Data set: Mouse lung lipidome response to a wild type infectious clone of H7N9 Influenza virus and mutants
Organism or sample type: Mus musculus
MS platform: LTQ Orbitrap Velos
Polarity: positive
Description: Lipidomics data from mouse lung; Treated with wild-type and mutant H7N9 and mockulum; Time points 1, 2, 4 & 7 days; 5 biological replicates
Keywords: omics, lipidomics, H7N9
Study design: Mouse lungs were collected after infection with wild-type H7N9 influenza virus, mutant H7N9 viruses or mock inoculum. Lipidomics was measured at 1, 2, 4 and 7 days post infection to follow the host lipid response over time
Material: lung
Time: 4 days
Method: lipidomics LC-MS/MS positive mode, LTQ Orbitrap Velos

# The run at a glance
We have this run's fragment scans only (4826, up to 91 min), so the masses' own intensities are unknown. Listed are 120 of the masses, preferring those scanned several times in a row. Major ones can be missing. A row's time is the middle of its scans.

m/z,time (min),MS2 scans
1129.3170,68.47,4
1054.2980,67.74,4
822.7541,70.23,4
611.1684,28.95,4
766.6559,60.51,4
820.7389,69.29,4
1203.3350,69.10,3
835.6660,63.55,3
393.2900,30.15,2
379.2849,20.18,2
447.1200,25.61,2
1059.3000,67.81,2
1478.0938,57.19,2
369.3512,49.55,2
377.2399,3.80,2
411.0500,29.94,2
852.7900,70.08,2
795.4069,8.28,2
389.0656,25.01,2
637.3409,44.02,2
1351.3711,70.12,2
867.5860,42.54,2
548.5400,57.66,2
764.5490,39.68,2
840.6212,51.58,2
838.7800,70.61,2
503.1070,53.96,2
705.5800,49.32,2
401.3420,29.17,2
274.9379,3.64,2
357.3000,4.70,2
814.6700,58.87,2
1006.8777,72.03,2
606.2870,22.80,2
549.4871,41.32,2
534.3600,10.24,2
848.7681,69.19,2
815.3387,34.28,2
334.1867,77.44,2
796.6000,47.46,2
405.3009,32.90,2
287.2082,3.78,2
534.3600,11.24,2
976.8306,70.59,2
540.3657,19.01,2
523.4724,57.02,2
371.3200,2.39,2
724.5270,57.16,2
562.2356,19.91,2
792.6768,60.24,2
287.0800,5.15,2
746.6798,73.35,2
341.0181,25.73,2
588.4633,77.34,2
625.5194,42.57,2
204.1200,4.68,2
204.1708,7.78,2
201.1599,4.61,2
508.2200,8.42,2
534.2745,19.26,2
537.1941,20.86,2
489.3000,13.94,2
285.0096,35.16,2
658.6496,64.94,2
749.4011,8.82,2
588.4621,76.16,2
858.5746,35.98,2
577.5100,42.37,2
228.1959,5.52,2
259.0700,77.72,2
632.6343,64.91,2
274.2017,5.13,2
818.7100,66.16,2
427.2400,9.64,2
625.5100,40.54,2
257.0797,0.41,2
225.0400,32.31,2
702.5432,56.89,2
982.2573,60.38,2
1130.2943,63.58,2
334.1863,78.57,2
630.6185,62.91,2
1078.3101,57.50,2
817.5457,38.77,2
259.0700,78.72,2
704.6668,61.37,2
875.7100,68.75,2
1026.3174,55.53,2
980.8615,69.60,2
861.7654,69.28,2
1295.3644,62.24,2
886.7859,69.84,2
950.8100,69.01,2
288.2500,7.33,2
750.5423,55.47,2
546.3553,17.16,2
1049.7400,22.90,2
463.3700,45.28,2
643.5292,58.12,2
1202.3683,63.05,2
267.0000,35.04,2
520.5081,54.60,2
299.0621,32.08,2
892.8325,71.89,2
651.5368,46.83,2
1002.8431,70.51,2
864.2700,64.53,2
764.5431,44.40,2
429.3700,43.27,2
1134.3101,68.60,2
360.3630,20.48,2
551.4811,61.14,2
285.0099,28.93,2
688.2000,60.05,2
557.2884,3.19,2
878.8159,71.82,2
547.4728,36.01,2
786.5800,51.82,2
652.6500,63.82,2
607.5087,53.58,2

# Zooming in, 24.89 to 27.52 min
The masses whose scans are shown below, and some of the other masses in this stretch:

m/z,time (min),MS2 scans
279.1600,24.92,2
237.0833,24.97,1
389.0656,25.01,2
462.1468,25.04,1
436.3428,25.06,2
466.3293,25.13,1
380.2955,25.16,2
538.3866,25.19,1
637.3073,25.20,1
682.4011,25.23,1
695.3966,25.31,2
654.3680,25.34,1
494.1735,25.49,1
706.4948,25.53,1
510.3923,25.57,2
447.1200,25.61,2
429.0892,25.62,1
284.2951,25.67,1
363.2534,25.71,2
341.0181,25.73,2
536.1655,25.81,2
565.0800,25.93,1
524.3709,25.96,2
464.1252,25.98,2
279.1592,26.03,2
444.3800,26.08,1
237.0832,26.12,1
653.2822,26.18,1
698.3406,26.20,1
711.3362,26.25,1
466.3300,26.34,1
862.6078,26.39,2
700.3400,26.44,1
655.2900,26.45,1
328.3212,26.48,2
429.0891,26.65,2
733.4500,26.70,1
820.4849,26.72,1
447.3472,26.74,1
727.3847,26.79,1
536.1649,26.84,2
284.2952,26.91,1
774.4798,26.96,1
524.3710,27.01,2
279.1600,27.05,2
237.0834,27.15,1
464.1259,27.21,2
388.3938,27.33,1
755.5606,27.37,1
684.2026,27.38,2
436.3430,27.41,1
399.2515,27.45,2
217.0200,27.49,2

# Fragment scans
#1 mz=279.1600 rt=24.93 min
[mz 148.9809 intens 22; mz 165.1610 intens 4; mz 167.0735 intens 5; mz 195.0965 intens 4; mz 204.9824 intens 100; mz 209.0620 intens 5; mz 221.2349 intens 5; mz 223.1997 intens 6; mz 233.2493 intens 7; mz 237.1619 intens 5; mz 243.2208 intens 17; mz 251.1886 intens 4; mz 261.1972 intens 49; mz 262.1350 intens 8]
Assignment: The ion is C16H23O4+. A better scan would help confirm this. Some main peaks are unassigned, so the spectrum may be mixed.

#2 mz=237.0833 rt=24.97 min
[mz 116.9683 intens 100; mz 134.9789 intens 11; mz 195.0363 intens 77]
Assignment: Likely inorganic or metal-containing ion. Estimated probability 0.93.

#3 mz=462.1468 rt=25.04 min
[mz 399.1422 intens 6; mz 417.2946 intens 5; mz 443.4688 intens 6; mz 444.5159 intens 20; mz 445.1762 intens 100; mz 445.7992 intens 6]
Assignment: Likely siloxane background ion. A better scan would help confirm this. Estimated probability 0.93.

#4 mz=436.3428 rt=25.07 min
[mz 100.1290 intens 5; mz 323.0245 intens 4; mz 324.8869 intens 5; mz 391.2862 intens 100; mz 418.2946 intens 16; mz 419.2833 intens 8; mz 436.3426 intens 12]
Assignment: Losses from the precursor: C2H7N to 391.2862. Best ion formula, uncertain: C26H46NO4+. Estimated probability 0.66.

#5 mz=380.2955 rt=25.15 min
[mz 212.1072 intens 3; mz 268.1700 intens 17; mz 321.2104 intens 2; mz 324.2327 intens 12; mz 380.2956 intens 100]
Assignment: Assigned product ions: 324.2327 C22H30NO+, 268.1700 C18H22NO+, 212.1072 C14H14NO+. C26H38NO+; most likely C26H37NO as [M+H]+. No structure assigned. Estimated probability 0.92.
Structure candidates for C26H37NO [M+H]+, most likely first: 2-phenyl-N-(2,4,6-tritert-butylphenyl)acetamide, CC(C)(C)c1cc(C(C)(C)C)c(NC(=O)Cc2ccccc2)c(C(C)(C)C)c1: 22%; Cc1ccc(C(=O)Nc2c(C(C)(C)C)cc(C(C)(C)C)cc2C(C)(C)C)cc1 (in silico): 4%; not listed: 74%

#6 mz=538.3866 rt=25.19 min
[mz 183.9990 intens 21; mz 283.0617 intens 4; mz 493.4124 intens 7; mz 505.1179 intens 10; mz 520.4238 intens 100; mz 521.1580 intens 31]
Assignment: The ion is C27H57NO7P+. A better scan would help confirm this. Some main peaks are unassigned, so the spectrum may be mixed.

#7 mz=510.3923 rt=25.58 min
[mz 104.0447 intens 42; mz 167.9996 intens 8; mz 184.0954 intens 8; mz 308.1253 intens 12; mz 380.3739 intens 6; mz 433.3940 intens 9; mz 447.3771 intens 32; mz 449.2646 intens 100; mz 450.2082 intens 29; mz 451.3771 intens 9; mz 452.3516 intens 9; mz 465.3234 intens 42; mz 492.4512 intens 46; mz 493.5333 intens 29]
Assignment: Best ion formula, uncertain: C26H57NO6P+. Some main peaks are unassigned, so the spectrum may be mixed.

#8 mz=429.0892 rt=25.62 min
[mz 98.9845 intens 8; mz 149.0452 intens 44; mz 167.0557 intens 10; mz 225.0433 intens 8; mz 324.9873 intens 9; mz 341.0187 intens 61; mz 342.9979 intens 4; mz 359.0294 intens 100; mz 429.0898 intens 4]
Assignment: Likely siloxane background ion. Estimated probability 0.95.

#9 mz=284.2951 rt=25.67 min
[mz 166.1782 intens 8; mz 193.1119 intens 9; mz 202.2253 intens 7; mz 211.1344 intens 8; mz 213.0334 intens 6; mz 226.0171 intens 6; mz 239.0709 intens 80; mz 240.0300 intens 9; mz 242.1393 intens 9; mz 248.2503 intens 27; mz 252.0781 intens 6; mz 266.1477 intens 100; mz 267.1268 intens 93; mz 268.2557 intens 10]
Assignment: Best ion formula, uncertain: C18H38NO+. Some main peaks are unassigned, so the spectrum may be mixed.

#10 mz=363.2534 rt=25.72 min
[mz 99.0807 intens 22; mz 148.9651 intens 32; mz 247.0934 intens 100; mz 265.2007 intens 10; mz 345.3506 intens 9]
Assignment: The ion is C22H35O4+. A better scan would help confirm this. Some main peaks are unassigned, so the spectrum may be mixed.

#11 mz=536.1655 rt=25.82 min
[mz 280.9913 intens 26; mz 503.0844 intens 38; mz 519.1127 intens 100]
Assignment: Likely siloxane background ion. A better scan would help confirm this. Estimated probability 0.93.

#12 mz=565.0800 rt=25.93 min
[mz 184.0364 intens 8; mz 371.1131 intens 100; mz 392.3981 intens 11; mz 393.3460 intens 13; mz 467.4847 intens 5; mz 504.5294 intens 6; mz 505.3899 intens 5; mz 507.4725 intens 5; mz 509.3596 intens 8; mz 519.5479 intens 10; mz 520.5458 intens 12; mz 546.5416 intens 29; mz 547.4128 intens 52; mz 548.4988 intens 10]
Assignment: Best ion formula, uncertain: C16H27N2O16P2+. A better scan would help confirm this.

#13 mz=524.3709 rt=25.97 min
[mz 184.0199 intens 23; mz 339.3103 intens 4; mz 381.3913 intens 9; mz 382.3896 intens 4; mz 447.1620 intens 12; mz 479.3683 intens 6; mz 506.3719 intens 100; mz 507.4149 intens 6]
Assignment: The ion is C26H55NO7P+. A better scan would help confirm this. Some main peaks are unassigned, so the spectrum may be mixed.

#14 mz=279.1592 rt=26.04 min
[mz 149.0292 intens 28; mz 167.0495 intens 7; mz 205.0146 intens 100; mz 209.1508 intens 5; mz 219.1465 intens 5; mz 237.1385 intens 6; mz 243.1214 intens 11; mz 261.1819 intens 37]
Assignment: The ion is C16H23O4+. A better scan would help confirm this. Some main peaks are unassigned, so the spectrum may be mixed.

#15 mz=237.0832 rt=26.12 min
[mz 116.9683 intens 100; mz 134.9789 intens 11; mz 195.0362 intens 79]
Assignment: Likely inorganic or metal-containing ion. Estimated probability 0.93.

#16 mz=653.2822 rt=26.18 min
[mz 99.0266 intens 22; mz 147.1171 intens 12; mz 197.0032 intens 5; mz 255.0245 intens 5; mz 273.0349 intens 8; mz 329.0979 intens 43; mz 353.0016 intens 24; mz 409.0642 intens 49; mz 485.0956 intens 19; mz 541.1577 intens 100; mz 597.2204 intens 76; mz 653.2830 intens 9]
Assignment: Losses from the precursor: C4H8 to 597.2204. Fragments with one fitting formula: 147.1171 C11H15+. No confident formula. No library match.

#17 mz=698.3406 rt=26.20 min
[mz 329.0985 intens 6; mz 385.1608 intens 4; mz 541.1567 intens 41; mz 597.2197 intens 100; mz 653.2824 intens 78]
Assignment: Losses from the precursor: C2H7N to 653.2824. Formula candidates: C38H49N3NaO8+ 0.10. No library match.

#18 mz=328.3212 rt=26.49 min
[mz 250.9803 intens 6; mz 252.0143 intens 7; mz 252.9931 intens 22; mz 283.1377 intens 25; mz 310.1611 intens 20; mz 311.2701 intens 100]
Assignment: Best ion formula, uncertain: C20H42NO2+. Some main peaks are unassigned, so the spectrum may be mixed.

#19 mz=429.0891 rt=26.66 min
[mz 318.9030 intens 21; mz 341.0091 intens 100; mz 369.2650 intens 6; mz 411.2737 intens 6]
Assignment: Likely siloxane background ion. A better scan would help confirm this. Estimated probability 0.93.

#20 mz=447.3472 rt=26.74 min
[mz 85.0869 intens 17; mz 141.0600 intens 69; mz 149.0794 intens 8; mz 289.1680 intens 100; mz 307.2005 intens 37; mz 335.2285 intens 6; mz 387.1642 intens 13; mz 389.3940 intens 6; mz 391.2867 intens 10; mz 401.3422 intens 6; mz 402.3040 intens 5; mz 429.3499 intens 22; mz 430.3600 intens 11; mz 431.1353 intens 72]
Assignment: Losses from the precursor: C4H8 to 391.2867. Assigned ions: 401.3422 C27H45O2+, 391.2867 C24H39O4+. Best ion formula, uncertain: C28H47O4+. Some main peaks are unassigned, so the spectrum may be mixed.

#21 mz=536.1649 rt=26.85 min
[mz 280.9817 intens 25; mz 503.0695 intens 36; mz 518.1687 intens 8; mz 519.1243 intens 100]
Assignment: Likely siloxane background ion. A better scan would help confirm this. Estimated probability 0.93.

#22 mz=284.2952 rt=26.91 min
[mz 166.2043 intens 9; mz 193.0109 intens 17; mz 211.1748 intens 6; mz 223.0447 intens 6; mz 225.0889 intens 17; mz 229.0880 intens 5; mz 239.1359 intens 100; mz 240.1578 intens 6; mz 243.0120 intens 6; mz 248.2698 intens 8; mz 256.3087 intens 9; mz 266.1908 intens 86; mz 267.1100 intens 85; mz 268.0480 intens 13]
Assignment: Best ion formula, uncertain: C18H38NO+. Some main peaks are unassigned, so the spectrum may be mixed.

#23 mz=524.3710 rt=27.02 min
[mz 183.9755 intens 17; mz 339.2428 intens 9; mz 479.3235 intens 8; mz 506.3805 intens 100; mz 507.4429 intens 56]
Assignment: The ion is C26H55NO7P+. A better scan would help confirm this. Some main peaks are unassigned, so the spectrum may be mixed.

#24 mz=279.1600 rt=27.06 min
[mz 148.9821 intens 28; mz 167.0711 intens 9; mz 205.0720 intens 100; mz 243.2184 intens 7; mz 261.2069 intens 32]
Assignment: The ion is C16H23O4+. A better scan would help confirm this. Some main peaks are unassigned, so the spectrum may be mixed.

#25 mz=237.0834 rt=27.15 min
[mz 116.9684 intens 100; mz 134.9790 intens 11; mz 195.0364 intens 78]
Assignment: Likely inorganic or metal-containing ion. Estimated probability 0.93.

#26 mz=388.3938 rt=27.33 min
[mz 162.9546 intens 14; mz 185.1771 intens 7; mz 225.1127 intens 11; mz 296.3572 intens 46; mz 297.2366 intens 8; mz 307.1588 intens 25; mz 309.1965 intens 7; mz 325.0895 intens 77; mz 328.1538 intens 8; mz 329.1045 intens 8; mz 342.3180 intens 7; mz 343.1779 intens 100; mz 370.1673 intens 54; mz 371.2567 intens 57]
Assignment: Best ion formula, uncertain: C27H50N+.

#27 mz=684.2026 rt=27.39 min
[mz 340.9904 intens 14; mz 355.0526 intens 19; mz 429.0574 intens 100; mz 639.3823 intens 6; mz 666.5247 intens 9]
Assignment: Likely siloxane background ion. A better scan would help confirm this. Estimated probability 0.93.

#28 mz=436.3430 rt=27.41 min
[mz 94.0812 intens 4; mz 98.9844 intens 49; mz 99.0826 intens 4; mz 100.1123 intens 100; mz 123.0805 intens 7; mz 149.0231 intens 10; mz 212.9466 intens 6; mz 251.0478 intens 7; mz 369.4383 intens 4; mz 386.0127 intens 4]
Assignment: Best ion formula, uncertain: C26H46NO4+. A better scan would help confirm this. Estimated probability 0.83.
Structure candidates for C26H42O4 [M+NH4]+, most likely first: Dinonyl phthalate, CCCCCCCCCOC(=O)c1ccccc1C(=O)OCCCCCCCCC: 7%; 2-octadecoxycarbonylbenzoic acid, CCCCCCCCCCCCCCCCCCOC(=O)c1ccccc1C(=O)O: 4%; Octyl decyl phthalate, CCCCCCCCCCOC(=O)c1ccccc1C(=O)OCCCCCCCC: 3%; 2-(16-methylheptadecan-7-yloxycarbonyl)benzoic acid, CCCCCCC(CCCCCCCCC(C)C)OC(=O)c1ccccc1C(=O)O: 3%; not listed: 83%

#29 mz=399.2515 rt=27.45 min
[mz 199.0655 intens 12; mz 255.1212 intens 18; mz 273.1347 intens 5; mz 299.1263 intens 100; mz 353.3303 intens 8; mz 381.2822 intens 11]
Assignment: [M+H]+ of C18H39O7P, probably Tri(butoxyethyl)phosphate, CCCCOCCOP(=O)(OCCOCCCC)OCCOCCCC. Estimated probability 0.85. Likely class: Organic phosphoric acids and derivatives. A better scan would help confirm this.
Structure candidates for C18H39O7P [M+H]+, most likely first: Tri(butoxyethyl)phosphate, CCCCOCCOP(=O)(OCCOCCCC)OCCOCCCC: 85%; not listed: 15%

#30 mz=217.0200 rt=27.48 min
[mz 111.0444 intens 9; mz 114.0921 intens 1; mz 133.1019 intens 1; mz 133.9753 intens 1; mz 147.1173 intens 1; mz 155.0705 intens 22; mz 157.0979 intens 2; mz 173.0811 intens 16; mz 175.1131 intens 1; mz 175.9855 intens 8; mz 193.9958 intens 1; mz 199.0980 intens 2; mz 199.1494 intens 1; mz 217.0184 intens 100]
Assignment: No confident formula. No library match.

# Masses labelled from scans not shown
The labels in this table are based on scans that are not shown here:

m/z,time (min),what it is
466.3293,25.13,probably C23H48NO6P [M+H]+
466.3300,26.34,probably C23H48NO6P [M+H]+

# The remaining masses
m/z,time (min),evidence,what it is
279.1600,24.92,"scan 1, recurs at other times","probably C16H23O4+ (the spectrum may be mixed) (perhaps background, or a peak's tail)"
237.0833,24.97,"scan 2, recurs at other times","probably an inorganic or metal-containing ion (perhaps background, or a peak's tail)"
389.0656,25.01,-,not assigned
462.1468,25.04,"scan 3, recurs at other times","probably a siloxane background ion (perhaps background, or a peak's tail)"
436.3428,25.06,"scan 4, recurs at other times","tentatively C26H46NO4+ (perhaps background, or a peak's tail)"
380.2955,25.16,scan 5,probably C26H37NO [M+H]+
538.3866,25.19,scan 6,probably C27H57NO7P+ (the spectrum may be mixed)
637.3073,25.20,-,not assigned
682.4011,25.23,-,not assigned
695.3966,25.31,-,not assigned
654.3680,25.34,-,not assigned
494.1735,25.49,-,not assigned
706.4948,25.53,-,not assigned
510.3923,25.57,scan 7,tentatively C26H57NO6P+ (the spectrum may be mixed)
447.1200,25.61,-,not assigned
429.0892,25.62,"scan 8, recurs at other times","probably a siloxane background ion (perhaps background, or a peak's tail)"
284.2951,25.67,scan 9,tentatively C18H38NO+ (the spectrum may be mixed)
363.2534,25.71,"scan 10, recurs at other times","probably C22H35O4+ (the spectrum may be mixed) (perhaps background, or a peak's tail)"
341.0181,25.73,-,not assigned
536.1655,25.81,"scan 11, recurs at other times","probably a siloxane background ion (perhaps background, or a peak's tail)"
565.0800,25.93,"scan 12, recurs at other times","tentatively C16H27N2O16P2+ (perhaps background, or a peak's tail)"
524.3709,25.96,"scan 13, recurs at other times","probably C26H55NO7P+ (the spectrum may be mixed) (perhaps background, or a peak's tail)"
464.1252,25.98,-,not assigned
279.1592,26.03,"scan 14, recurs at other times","probably C16H23O4+ (the spectrum may be mixed) (perhaps background, or a peak's tail)"
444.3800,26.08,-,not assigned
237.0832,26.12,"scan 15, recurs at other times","probably an inorganic or metal-containing ion (perhaps background, or a peak's tail)"
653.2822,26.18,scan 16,not assigned
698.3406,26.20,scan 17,not assigned
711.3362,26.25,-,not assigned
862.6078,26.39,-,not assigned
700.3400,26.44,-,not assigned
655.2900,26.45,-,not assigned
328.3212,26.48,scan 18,tentatively C20H42NO2+ (the spectrum may be mixed)
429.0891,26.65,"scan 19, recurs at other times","probably a siloxane background ion (perhaps background, or a peak's tail)"
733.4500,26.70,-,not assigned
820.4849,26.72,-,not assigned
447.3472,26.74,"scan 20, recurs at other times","tentatively C28H47O4+ (the spectrum may be mixed) (perhaps background, or a peak's tail)"
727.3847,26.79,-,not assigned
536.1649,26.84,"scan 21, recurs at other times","probably a siloxane background ion (perhaps background, or a peak's tail)"
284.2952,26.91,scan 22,tentatively C18H38NO+ (the spectrum may be mixed)
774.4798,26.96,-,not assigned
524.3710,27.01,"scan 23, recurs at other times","probably C26H55NO7P+ (the spectrum may be mixed) (perhaps background, or a peak's tail)"
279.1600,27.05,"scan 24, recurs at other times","probably C16H23O4+ (the spectrum may be mixed) (perhaps background, or a peak's tail)"
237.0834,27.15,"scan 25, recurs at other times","probably an inorganic or metal-containing ion (perhaps background, or a peak's tail)"
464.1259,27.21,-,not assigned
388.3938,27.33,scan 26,tentatively C27H50N+
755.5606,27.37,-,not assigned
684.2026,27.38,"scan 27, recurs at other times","probably a siloxane background ion (perhaps background, or a peak's tail)"
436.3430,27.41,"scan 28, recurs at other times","tentatively C26H46NO4+ (perhaps background, or a peak's tail)"
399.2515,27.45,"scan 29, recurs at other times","likely Tri(butoxyethyl)phosphate, C18H39O7P [M+H]+, usually a lab contaminant (perhaps background, or a peak's tail)"
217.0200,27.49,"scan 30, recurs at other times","not assigned (perhaps background, or a peak's tail)"